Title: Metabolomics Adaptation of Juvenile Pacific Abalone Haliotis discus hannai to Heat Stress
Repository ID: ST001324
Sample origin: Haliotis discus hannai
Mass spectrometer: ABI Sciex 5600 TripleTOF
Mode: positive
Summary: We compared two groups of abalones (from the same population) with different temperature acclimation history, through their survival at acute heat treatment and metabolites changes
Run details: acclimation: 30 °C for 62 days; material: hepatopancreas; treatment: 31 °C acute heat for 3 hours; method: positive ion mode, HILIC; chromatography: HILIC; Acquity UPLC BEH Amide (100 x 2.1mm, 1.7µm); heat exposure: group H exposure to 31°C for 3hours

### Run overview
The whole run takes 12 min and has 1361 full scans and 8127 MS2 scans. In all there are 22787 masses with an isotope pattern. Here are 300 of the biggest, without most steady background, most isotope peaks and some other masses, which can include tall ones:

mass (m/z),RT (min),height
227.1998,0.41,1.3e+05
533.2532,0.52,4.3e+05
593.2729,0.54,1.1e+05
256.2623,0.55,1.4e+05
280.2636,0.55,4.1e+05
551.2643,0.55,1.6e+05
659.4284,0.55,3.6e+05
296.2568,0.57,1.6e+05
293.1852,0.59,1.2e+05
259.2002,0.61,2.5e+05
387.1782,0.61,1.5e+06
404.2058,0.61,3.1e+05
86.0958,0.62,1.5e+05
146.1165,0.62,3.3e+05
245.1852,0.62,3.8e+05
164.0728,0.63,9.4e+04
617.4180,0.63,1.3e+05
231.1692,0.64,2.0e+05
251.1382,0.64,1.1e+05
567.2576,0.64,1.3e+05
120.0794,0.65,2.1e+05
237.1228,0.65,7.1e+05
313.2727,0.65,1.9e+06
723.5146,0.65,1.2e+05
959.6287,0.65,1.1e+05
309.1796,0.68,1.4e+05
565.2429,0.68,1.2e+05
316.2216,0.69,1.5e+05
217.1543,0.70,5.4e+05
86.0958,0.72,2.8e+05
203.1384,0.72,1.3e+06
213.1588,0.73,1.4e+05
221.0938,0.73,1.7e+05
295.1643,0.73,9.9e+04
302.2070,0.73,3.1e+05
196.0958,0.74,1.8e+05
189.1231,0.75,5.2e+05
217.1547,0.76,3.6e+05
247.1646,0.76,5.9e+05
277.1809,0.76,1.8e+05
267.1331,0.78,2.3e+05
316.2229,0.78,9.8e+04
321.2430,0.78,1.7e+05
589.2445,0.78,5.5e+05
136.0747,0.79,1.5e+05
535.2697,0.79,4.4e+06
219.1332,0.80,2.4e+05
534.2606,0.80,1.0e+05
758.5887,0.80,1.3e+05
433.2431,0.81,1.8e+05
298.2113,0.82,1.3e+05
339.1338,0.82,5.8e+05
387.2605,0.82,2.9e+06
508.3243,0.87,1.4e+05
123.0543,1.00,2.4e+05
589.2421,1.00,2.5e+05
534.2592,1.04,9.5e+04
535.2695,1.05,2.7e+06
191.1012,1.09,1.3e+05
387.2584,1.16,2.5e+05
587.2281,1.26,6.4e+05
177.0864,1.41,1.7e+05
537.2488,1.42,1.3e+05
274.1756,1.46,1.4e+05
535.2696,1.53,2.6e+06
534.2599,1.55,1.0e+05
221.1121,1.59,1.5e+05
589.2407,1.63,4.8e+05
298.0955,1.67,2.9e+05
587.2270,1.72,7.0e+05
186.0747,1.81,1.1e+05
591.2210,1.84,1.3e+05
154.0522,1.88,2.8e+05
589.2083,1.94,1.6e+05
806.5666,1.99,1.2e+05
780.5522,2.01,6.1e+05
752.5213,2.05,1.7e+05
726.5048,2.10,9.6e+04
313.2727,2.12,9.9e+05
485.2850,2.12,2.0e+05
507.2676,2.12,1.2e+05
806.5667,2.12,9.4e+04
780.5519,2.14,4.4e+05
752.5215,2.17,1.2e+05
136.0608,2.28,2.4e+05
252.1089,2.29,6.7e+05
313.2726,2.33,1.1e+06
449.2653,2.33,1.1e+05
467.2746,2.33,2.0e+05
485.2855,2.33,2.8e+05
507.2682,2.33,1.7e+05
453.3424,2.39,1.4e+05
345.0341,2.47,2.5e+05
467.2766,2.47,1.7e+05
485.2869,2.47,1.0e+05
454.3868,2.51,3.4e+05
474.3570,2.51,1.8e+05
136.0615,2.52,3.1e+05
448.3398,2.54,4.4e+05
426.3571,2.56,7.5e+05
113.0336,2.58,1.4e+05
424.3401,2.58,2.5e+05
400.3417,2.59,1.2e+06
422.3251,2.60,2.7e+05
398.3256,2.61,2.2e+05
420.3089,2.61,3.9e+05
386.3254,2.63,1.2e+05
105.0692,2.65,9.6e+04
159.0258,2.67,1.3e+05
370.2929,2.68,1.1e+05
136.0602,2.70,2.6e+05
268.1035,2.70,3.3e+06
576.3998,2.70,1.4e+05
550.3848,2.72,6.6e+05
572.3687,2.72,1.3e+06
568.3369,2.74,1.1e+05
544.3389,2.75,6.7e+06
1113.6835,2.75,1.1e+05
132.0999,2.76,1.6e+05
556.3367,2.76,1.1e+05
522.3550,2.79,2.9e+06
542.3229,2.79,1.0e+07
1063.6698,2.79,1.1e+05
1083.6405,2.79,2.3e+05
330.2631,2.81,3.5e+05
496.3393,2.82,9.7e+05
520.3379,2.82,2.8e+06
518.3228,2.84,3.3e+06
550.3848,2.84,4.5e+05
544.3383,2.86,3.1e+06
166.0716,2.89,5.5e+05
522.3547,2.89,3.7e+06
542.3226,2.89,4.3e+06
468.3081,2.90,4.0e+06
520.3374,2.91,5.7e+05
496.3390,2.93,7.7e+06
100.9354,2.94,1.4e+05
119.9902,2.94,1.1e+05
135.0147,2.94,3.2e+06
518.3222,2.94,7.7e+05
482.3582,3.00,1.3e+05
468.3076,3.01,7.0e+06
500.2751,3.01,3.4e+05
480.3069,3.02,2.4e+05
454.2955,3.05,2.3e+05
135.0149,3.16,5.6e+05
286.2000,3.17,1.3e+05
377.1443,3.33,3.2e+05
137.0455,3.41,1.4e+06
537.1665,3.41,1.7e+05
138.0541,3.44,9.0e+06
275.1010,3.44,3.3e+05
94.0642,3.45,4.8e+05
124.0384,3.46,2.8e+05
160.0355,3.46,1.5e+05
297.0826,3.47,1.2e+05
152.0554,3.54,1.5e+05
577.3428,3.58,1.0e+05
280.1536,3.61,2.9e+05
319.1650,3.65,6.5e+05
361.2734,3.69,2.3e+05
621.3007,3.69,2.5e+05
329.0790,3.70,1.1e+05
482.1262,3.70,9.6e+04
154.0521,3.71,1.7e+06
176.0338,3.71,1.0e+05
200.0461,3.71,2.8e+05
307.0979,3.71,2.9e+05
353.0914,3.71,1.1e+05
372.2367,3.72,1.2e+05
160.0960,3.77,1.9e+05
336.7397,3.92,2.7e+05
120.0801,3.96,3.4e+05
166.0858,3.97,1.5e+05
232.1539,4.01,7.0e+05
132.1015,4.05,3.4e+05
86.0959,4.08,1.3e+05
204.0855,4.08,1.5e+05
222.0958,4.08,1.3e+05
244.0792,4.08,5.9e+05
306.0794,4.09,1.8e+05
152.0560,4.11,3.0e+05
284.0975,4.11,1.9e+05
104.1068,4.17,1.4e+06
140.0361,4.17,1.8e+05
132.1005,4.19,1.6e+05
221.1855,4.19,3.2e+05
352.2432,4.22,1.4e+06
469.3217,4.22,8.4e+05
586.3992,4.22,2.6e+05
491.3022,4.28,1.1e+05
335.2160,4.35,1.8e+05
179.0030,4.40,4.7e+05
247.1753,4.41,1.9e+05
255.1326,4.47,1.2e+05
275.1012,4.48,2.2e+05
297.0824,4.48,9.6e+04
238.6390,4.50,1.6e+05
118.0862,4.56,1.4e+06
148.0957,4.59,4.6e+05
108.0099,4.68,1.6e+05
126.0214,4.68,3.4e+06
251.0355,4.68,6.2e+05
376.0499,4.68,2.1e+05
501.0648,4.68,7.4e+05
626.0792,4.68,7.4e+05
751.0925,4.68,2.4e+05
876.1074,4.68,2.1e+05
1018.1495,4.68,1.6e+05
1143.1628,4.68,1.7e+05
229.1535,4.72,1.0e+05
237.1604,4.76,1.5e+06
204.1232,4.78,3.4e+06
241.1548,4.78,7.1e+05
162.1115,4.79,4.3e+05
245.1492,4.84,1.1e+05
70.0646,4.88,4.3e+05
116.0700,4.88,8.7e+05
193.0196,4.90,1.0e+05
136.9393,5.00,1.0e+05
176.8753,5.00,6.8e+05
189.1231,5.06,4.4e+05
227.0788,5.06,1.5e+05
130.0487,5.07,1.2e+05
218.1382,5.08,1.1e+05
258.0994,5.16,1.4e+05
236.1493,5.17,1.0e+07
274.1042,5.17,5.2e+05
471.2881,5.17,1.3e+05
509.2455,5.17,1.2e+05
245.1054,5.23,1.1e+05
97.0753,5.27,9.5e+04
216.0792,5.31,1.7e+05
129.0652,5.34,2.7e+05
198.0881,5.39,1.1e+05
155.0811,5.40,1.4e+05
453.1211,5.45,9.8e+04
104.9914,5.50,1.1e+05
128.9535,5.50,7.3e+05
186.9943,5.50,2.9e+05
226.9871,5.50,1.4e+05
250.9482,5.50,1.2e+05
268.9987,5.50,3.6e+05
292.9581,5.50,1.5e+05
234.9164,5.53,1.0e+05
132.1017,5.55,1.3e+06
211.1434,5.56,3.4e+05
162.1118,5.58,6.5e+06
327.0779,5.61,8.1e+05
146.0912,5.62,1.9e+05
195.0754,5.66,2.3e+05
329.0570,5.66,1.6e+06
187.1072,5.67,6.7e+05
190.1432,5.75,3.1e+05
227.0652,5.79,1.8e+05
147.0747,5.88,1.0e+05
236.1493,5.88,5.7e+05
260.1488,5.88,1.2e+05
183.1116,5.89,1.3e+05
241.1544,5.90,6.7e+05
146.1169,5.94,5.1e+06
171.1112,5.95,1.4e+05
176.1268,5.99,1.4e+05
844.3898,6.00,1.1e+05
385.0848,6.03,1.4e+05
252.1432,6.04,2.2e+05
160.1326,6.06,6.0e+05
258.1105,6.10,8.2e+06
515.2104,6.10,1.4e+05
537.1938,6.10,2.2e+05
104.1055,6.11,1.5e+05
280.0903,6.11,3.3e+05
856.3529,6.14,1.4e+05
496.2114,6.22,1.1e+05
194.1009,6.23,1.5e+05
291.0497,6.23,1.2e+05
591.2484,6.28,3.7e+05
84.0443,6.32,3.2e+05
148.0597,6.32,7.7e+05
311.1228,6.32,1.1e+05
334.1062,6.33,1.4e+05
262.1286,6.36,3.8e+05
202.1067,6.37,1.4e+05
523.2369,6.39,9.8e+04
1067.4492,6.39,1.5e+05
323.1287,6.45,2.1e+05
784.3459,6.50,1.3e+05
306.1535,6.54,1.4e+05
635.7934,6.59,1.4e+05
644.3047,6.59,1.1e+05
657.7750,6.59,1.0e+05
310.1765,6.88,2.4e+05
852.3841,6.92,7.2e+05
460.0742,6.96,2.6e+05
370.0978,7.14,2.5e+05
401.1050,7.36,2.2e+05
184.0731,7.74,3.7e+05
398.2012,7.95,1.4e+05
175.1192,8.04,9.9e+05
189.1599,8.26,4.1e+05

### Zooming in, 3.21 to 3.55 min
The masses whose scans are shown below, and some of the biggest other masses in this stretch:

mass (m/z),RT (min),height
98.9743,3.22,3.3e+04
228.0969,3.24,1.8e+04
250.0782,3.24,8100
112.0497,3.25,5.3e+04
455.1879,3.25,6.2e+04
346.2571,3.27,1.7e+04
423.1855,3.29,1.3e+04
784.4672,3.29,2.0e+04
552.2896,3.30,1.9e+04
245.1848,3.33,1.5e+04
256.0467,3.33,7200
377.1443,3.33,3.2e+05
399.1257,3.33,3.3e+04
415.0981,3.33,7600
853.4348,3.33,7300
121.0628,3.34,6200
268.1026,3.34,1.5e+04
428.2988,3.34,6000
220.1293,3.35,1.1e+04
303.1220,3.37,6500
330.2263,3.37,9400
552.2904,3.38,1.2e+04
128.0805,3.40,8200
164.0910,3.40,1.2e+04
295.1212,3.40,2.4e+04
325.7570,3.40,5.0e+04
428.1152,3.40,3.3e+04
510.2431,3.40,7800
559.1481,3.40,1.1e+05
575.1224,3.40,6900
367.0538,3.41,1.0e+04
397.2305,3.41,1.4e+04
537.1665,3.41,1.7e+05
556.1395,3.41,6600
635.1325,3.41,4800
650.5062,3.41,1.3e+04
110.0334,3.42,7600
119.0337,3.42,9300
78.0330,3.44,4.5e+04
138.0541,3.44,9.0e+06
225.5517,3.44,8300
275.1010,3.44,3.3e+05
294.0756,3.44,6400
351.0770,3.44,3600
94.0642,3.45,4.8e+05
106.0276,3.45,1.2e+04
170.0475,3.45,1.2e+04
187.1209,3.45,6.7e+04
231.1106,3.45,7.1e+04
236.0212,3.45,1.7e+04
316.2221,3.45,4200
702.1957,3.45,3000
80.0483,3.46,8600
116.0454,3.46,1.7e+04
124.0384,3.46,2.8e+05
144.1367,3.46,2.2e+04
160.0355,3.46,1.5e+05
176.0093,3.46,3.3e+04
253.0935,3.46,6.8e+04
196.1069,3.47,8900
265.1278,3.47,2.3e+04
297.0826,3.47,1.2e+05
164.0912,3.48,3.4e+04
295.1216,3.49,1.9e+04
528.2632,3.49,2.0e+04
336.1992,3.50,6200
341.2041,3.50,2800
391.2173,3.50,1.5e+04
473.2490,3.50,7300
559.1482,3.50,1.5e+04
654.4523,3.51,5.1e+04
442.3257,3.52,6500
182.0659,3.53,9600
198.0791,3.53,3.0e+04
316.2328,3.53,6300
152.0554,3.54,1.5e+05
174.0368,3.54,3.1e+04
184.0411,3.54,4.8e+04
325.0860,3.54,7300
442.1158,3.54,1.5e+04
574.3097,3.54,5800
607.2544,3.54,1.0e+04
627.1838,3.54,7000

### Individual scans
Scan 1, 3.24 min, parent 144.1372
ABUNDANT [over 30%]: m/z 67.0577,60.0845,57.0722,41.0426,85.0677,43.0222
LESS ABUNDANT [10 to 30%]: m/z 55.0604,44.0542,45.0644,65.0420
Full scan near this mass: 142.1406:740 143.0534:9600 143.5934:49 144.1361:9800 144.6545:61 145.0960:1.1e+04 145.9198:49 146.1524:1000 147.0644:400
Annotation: Ion formula probably C8H18NO+. Some main peaks are unassigned, so the spectrum may be mixed.

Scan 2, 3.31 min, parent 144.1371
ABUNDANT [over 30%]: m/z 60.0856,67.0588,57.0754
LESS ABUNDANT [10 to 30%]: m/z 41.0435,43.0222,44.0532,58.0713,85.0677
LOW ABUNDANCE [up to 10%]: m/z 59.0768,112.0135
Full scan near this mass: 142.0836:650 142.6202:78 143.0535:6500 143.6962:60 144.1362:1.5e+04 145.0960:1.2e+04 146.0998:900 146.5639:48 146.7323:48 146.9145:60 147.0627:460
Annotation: Ion formula probably C8H18NO+. Some main peaks are unassigned, so the spectrum may be mixed.

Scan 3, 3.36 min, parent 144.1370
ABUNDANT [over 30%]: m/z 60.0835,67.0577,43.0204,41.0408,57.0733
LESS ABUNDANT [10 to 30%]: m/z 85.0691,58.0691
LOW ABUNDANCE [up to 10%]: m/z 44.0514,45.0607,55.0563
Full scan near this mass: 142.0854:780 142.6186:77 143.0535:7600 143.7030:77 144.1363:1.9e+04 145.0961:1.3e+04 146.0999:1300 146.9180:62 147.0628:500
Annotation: Ion formula probably C8H18NO+. Some main peaks are unassigned, so the spectrum may be mixed.

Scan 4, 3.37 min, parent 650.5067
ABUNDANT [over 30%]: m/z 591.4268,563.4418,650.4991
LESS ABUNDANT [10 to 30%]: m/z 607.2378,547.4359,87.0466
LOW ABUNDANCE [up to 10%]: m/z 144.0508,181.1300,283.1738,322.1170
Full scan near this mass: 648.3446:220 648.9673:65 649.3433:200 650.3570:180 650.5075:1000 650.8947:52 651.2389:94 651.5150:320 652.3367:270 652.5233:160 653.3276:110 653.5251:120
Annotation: Formula candidates: C37H68N3O6+ 0.08.

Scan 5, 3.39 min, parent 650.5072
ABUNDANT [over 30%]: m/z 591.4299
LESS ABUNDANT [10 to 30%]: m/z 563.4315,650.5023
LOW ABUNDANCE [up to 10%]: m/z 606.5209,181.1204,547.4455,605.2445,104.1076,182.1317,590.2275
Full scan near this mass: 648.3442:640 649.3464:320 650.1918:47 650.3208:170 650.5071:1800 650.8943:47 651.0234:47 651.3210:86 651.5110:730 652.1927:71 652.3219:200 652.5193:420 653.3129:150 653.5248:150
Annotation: Formula candidates: C37H68N3O6+ 0.08.

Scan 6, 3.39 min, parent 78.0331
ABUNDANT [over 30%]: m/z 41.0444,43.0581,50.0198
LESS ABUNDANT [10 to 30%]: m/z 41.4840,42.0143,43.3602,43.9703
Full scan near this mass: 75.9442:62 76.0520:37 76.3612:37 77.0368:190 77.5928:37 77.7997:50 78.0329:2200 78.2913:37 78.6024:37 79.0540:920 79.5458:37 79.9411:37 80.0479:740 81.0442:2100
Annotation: Ion formula C5H4N+; adduct and structure open. May be an in-source fragment. Some main peaks are unassigned, so the spectrum may be mixed.

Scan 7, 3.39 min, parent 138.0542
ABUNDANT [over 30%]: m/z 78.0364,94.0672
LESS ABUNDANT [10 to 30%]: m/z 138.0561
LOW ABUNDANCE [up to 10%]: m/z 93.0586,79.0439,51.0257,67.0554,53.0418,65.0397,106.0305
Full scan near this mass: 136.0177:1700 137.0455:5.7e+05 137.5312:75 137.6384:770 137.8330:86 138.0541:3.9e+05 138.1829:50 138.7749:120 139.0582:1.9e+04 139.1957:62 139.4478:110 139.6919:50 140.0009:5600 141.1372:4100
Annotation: [M+H]+, C7H7NO2, C[n+]1ccccc1C(=O)[O-], Homarine [level 2]. (Organoheterocyclic compounds > Pyridines and derivatives).
Fragment ions:
- 138.0561 C7H8NO2+ precursor
- 106.0305 C6H4NO+ loss of CH4O
- 94.0672 C6H8N+ loss of CO2
- 67.0554 C5H7+ loss of C2HNO2
- 65.0397 C5H5+ loss of C2H3NO2

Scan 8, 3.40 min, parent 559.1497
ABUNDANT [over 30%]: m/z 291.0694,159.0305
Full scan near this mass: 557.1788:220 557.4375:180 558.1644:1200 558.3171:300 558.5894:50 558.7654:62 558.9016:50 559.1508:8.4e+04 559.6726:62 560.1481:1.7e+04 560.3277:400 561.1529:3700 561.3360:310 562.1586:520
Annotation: Ion formula C20H24N8NaO10+; adduct and structure open. Class: Purine nucleosides.

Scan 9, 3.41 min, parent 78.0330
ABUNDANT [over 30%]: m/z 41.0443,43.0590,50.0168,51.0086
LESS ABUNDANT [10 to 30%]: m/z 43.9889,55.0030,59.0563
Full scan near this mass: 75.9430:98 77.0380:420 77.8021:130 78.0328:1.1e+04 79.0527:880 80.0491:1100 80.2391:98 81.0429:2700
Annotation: Ion formula C5H4N+; adduct and structure open. May be an in-source fragment. Some main peaks are unassigned, so the spectrum may be mixed.

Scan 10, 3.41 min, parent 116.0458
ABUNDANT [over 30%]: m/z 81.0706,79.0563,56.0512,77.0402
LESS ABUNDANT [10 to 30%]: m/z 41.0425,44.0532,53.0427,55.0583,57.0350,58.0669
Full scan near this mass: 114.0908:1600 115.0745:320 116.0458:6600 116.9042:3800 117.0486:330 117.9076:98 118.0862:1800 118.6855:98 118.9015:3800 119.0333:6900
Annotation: Unknown.

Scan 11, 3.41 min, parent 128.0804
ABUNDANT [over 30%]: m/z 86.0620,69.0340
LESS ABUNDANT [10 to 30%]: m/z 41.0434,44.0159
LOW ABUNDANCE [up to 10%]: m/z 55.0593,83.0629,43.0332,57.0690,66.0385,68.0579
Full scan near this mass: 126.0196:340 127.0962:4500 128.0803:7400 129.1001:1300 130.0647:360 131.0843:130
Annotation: Ion formula probably C5H10N3O+. The call may need more than this one scan.
Fragment ions:
- 86.0620 C4H8NO+ loss of CH2N2
- 69.0340 C4H5O+ loss of CH5N3

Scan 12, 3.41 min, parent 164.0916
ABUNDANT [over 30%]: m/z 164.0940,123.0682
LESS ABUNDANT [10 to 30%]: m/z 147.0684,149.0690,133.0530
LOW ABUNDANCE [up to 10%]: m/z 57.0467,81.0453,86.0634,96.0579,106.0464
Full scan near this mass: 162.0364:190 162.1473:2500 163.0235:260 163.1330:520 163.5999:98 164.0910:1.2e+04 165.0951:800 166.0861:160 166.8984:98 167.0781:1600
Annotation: Fragments with one fitting formula: 57.0467 C2H5N2+.

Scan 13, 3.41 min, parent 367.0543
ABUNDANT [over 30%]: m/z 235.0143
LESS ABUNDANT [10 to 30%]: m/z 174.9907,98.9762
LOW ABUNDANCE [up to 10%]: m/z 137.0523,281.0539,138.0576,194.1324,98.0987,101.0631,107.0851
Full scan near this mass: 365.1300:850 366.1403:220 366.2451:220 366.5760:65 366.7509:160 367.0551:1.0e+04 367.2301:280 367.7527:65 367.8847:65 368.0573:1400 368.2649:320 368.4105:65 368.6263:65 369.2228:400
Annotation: Neutral losses: C5H8O4 to 235.0143. Formula candidates: C11H16N2O10P+ 0.24.

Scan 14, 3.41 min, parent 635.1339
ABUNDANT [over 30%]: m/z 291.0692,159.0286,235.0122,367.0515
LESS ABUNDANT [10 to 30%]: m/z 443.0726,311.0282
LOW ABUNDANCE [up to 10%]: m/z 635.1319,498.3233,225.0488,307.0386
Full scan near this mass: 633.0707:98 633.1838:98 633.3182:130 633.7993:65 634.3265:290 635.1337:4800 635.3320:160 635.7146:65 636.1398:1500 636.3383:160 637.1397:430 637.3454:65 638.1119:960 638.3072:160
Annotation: Formula candidates: C27H27N2O16+ 0.22.

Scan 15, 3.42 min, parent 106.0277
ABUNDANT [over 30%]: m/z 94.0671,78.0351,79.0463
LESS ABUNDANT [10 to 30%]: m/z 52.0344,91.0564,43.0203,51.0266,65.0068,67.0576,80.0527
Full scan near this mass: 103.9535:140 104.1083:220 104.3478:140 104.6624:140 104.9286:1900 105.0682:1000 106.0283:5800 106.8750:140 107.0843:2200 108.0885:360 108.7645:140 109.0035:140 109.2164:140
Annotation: Ion formula probably C6H4NO+. May be an in-source fragment. Some main peaks are unassigned, so the spectrum may be mixed.

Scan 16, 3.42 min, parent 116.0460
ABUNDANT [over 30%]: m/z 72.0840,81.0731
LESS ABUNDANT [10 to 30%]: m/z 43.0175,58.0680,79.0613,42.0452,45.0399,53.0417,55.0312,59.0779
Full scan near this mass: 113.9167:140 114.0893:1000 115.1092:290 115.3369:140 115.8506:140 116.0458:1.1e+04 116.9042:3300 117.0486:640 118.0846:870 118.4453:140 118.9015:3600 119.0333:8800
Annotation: Fragments with one fitting formula: 43.0175 C2H3O+.

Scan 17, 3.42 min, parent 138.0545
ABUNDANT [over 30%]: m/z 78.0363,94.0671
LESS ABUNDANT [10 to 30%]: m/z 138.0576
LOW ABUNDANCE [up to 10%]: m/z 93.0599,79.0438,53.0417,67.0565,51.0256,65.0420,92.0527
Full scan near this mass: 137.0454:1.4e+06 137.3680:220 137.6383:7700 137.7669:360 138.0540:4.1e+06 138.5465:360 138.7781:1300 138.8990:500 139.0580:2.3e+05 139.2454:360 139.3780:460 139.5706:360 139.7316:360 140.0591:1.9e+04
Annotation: Ion formula C7H8NO2+; adduct and structure open. May be an in-source fragment. Some main peaks are unassigned, so the spectrum may be mixed.

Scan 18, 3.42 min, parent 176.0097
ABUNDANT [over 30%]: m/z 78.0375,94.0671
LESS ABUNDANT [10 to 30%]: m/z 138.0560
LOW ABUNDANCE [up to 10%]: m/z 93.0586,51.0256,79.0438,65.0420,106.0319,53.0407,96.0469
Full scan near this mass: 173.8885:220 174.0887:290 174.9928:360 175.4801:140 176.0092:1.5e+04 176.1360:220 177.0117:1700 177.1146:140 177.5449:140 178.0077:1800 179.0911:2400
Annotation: Appears at about the same time as scan 7, and together they fit one molecule, C7H7NO2, as [M+H]+ there and [M+K]+ here. So this ion is probably C7H7KNO2+.

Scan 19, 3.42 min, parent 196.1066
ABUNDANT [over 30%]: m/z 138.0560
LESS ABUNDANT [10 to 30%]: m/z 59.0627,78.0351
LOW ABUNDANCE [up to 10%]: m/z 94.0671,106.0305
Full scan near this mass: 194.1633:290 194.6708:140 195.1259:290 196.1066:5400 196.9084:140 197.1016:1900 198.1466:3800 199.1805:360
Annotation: Ion formula probably C9H14N3O2+.
Fragment ions:
- 138.0560 C7H8NO2+ loss of C2H6N2
- 94.0671 C6H8N+
- 78.0351 C5H4N+

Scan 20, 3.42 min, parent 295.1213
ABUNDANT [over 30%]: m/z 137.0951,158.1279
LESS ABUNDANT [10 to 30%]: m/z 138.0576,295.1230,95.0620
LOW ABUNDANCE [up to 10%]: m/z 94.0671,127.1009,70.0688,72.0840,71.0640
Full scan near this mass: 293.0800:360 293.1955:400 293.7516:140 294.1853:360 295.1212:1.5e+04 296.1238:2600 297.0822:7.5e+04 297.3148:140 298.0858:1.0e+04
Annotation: Fragments with one fitting formula: 95.0620 C5H7N2+, 94.0671 C6H8N+.

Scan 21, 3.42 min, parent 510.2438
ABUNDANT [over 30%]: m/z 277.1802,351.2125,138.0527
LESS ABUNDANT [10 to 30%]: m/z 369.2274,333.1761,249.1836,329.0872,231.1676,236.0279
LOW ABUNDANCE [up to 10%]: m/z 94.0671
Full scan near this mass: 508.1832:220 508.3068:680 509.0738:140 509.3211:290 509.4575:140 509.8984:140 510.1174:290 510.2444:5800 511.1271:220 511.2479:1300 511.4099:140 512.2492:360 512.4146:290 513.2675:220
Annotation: Neutral losses: C2H8NO4P to 369.2274. Fragments with one fitting formula: 94.0671 C6H8N+.

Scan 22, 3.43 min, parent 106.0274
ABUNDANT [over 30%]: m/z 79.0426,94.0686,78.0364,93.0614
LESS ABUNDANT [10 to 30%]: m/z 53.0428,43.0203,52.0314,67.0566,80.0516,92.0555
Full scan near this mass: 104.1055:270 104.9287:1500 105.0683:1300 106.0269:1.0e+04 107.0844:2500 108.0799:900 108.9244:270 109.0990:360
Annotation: Ion formula C6H4NO+; adduct and structure open. May be an in-source fragment. Some main peaks are unassigned, so the spectrum may be mixed.

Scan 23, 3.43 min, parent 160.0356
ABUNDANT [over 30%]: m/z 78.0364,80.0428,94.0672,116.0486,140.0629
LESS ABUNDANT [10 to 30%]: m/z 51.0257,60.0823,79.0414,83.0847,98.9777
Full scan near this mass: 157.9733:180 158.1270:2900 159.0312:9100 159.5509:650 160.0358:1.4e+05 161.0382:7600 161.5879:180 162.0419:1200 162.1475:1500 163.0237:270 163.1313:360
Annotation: Elutes with scan 7, and together they fit one molecule, C7H7NO2, as [M+H]+ there and [M+Na]+ here. So this ion is probably C7H7NNaO2+.

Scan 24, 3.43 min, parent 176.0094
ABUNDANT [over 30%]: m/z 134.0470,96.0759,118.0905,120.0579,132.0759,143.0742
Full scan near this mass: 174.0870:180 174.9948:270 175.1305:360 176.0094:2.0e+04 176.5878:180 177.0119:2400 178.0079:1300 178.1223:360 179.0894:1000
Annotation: Appears at about the same time as scan 7, and together they fit one molecule, C7H7NO2, as [M+H]+ there and [M+K]+ here. The ion is then C7H7KNO2+.

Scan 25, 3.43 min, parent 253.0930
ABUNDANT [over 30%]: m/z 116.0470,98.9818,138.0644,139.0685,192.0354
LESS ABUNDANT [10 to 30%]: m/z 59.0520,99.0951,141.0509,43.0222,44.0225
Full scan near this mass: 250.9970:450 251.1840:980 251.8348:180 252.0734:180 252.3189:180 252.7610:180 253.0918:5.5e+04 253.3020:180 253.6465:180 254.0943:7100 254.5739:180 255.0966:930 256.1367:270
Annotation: Ion formula probably C13H14N2NaO2+. This ion alone may not settle the call. Some main peaks are unassigned, so the spectrum may be mixed.

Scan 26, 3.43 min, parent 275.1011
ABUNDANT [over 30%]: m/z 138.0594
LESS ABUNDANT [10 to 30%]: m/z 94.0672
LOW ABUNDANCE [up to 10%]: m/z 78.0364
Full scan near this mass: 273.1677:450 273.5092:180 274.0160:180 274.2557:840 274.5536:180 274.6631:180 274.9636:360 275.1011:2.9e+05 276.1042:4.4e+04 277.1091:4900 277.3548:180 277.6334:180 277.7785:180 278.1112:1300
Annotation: Ion formula C14H15N2O4+; adduct and structure open. This ion alone may not settle the call. Some main peaks are unassigned, so the spectrum may be mixed.

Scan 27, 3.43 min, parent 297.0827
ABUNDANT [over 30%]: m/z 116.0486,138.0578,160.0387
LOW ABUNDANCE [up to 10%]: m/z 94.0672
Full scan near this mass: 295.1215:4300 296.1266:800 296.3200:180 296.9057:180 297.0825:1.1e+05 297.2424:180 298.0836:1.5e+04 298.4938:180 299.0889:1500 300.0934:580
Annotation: Ion formula C14H14N2NaO4+; adduct and structure open. Class: Pyridines and derivatives.
Fragment ions:
- 160.0387 C7H7NNaO2+
- 116.0486 C6H7NNa+
- 94.0672 C6H8N+

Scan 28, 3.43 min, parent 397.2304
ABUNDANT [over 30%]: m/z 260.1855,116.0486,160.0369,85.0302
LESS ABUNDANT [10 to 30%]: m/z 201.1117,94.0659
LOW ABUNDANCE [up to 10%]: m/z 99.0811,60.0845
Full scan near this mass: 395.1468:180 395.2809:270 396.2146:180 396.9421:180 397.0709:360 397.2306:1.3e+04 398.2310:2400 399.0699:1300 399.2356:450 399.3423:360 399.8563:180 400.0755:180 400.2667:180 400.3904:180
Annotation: Fragments with one fitting formula: 85.0302 C4H5O2+.

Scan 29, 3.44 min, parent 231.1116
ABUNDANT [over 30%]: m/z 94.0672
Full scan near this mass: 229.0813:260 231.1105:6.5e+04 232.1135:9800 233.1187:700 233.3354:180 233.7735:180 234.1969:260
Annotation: C13H15N2O2+; most likely C13H14N2O2 as [M+H]+. No structure assigned.
Fragment ions:
- 94.0672 C6H8N+

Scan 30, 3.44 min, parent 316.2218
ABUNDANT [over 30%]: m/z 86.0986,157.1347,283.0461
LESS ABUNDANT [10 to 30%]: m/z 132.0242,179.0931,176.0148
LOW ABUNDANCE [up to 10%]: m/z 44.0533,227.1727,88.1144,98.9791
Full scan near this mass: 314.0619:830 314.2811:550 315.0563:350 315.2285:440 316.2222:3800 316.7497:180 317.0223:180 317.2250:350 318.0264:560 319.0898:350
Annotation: C15H30N3O4+; most likely C15H29N3O4 as [M+H]+. No structure assigned.
Fragment ions:
- 157.1347 C8H17N2O+
- 86.0986 C5H12N+
Structure candidates for C15H29N3O4 [M+H]+, most likely first:
- Ala-Leu-Leu, CC(C)CC(NC(=O)C(CC(C)C)NC(=O)C(C)N)C(=O)O: 0.19
- Ala-Leu-Ile, CCC(C)C(NC(=O)C(CC(C)C)NC(=O)C(C)N)C(=O)O: 0.08
- Ala-Ile-Ile, CCC(C)C(NC(=O)C(NC(=O)C(C)N)C(C)CC)C(=O)O: 0.08
- Ala-Ile-Leu, CCC(C)C(NC(=O)C(C)N)C(=O)NC(CC(C)C)C(=O)O: 0.07
- Leu-Ala-Leu, CC(C)CC(N)C(=O)NC(C)C(=O)NC(CC(C)C)C(=O)O: 0.07
- something else: 0.51

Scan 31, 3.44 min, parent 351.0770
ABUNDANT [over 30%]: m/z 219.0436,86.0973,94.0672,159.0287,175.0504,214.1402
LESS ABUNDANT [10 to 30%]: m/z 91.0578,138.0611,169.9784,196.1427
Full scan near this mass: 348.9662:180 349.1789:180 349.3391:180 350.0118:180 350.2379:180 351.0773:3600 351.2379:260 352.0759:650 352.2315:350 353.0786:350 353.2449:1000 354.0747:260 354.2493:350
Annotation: Fragments with one fitting formula: 94.0672 C6H8N+, 86.0973 C5H12N+.

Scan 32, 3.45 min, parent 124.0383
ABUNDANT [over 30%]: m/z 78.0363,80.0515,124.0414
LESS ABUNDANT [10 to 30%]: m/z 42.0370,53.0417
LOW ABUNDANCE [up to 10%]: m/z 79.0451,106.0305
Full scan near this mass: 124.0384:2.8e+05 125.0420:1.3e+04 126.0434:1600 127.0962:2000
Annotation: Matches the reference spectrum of nicotinic acid. Formula C6H5NO2, ion [M+H]+, structure O=C(O)c1cccnc1. Compound class: Pyridines and derivatives.
Fragment ions:
- 124.0414 C6H6NO2+ precursor
- 106.0305 C6H4NO+ loss of H2O
- 80.0515 C5H6N+ loss of CO2

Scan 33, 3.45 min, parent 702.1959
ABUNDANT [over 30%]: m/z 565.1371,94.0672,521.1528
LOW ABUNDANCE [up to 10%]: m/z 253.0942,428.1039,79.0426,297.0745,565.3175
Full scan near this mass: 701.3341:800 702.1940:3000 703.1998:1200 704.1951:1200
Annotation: Fragments with one fitting formula: 94.0672 C6H8N+. Formula candidates: C40H32NO11+ 0.12.

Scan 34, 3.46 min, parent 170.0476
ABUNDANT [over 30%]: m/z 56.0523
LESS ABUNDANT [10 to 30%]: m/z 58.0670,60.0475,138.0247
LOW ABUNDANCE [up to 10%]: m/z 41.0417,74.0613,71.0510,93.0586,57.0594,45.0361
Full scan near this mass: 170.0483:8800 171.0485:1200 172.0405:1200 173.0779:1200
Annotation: Fragments with one fitting formula: 74.0613 C3H8NO+, 71.0510 C4H7O+.

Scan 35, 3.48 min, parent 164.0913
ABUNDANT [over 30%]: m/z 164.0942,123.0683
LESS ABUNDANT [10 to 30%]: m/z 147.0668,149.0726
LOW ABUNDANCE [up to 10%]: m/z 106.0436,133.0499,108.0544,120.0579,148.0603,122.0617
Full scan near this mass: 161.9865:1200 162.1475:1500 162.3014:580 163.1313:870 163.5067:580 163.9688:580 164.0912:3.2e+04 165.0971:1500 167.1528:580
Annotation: Neutral losses: NH3 to 147.0668, CH5N to 133.0499.

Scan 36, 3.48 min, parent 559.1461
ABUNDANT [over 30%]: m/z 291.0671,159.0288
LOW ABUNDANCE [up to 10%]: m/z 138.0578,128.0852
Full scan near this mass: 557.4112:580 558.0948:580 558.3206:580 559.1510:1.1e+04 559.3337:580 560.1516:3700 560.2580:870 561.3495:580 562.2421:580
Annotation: Ion formula C20H24N8NaO10+; adduct and structure open. Class: Purine nucleosides.

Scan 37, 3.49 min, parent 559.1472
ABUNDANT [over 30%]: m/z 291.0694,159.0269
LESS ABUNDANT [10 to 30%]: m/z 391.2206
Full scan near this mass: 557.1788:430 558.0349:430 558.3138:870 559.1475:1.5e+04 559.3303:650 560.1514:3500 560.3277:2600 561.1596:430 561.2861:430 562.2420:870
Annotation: Ion formula C20H24N8NaO10+; adduct and structure open. Class: Purine nucleosides.

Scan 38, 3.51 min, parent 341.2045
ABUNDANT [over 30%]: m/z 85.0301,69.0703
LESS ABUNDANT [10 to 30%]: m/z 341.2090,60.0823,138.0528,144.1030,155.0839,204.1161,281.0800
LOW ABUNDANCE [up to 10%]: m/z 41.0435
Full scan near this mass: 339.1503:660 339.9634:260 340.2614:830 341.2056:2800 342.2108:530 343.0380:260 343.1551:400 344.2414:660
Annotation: Fragments with one fitting formula: 85.0301 C4H5O2+, 69.0703 C5H9+, 60.0823 C3H10N+. Formula candidates: C17H29N2O5+ 0.23.

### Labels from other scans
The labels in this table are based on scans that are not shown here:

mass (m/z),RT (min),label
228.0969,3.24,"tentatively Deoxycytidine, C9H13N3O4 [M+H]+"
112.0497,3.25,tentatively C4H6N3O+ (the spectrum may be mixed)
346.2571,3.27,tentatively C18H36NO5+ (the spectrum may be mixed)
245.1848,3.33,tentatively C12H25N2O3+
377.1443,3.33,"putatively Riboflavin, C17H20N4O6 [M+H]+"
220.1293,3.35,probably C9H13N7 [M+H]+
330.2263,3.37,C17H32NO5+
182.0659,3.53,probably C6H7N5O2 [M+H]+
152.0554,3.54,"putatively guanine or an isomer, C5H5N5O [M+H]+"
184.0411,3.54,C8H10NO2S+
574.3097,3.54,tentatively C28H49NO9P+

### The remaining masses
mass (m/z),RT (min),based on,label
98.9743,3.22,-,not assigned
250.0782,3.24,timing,probably [M+Na]+ of the molecule that gives 228.0969 (tentatively Deoxycytidine)
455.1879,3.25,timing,probably [2M+H]+ of the molecule that gives 228.0969 (tentatively Deoxycytidine)
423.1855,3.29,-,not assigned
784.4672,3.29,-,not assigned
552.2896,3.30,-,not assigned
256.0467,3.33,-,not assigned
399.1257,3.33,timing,probably [M+Na]+ of the molecule that gives 377.1443 (putatively Riboflavin)
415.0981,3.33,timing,probably [M+K]+ of the molecule that gives 377.1443 (putatively Riboflavin)
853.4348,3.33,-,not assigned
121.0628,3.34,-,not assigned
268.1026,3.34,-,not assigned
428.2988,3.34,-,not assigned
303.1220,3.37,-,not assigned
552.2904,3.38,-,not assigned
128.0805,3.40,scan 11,tentatively C5H10N3O+
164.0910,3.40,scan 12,not assigned
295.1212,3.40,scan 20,not assigned
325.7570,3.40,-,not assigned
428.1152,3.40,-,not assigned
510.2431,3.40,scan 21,not assigned
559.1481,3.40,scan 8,"C20H24N8NaO10+, which with 537.1665 and 575.1224 fits [M+Na]+ of C20H24N8O10"
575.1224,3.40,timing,probably [M+K]+ of the molecule that gives 559.1481 (C20H24N8O10)
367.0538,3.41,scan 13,not assigned
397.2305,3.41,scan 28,not assigned
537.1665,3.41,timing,probably [M+H]+ of the molecule that gives 559.1481 (C20H24N8O10)
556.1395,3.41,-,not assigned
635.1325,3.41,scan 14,not assigned
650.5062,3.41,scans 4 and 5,not assigned
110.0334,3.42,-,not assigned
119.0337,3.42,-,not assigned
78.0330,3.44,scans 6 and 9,probably C5H4N+ (the spectrum may be mixed)
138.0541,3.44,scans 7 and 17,"putatively Homarine, C7H7NO2 [M+H]+"
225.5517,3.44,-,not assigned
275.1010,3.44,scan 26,probably C14H15N2O4+ (the spectrum may be mixed)
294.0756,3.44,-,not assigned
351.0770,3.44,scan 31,not assigned
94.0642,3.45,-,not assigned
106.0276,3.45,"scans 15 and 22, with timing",probably [M+H-H2O]+ of the molecule that gives 124.0384 (putatively nicotinic acid)
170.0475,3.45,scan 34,not assigned
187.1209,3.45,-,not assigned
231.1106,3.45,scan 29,probably C13H14N2O2 [M+H]+
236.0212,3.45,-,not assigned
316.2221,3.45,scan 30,probably C15H29N3O4 [M+H]+
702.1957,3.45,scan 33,not assigned
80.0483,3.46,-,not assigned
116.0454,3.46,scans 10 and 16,not assigned
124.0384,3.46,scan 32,"putatively nicotinic acid, C6H5NO2 [M+H]+"
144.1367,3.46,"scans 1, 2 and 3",tentatively C8H18NO+ (the spectrum may be mixed)
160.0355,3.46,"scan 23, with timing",probably [M+Na]+ of the molecule that gives 138.0541 (putatively Homarine)
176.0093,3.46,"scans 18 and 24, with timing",probably [M+K]+ of the molecule that gives 138.0541 (putatively Homarine)
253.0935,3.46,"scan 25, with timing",probably [M+Na]+ of the molecule that gives 231.1106 (C13H14N2O2)
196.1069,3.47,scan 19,tentatively C9H14N3O2+
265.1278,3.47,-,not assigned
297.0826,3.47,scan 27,C14H14N2NaO4+
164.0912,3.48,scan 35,not assigned
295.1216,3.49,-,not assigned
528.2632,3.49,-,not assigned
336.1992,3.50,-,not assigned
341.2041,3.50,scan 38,not assigned
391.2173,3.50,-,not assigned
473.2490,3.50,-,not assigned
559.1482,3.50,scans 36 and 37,C20H24N8NaO10+
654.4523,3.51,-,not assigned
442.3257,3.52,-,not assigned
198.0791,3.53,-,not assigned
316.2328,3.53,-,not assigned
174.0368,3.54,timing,probably [M+Na]+ of the molecule that gives 152.0554 (putatively guanine or an isomer)
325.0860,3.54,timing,probably [2M+Na]+ of the molecule that gives 152.0554 (putatively guanine or an isomer)
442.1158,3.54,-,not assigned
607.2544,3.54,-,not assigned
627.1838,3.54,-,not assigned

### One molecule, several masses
- At 3.24 min, 3 masses probably come from one molecule, tentatively Deoxycytidine (C9H13N3O4): 228.0969 [M+H]+, 250.0782 [M+Na]+ and 455.1879 [2M+H]+.
- At 3.33 min, 3 masses probably come from one molecule, putatively Riboflavin (C17H20N4O6): 377.1443 [M+H]+, 399.1257 [M+Na]+ and 415.0981 [M+K]+.
- At 3.40 min, 3 masses probably come from one molecule, C20H24N8O10: 559.1481 [M+Na]+, 537.1665 [M+H]+ and 575.1224 [M+K]+.
- At 3.44 min, 3 masses probably come from one molecule, putatively Homarine (C7H7NO2): 138.0541 [M+H]+, 160.0355 [M+Na]+ and 176.0093 [M+K]+.
- At 3.45 min, 2 masses probably come from one molecule, C13H14N2O2: 231.1106 [M+H]+ and 253.0935 [M+Na]+.
- At 3.46 min, 2 masses probably come from one molecule, putatively nicotinic acid (C6H5NO2): 124.0384 [M+H]+ and 106.0276 [M+H-H2O]+.
- At 3.54 min, 3 masses probably come from one molecule, putatively guanine or an isomer (C5H5N5O): 152.0554 [M+H]+, 174.0368 [M+Na]+ and 325.0860 [2M+Na]+.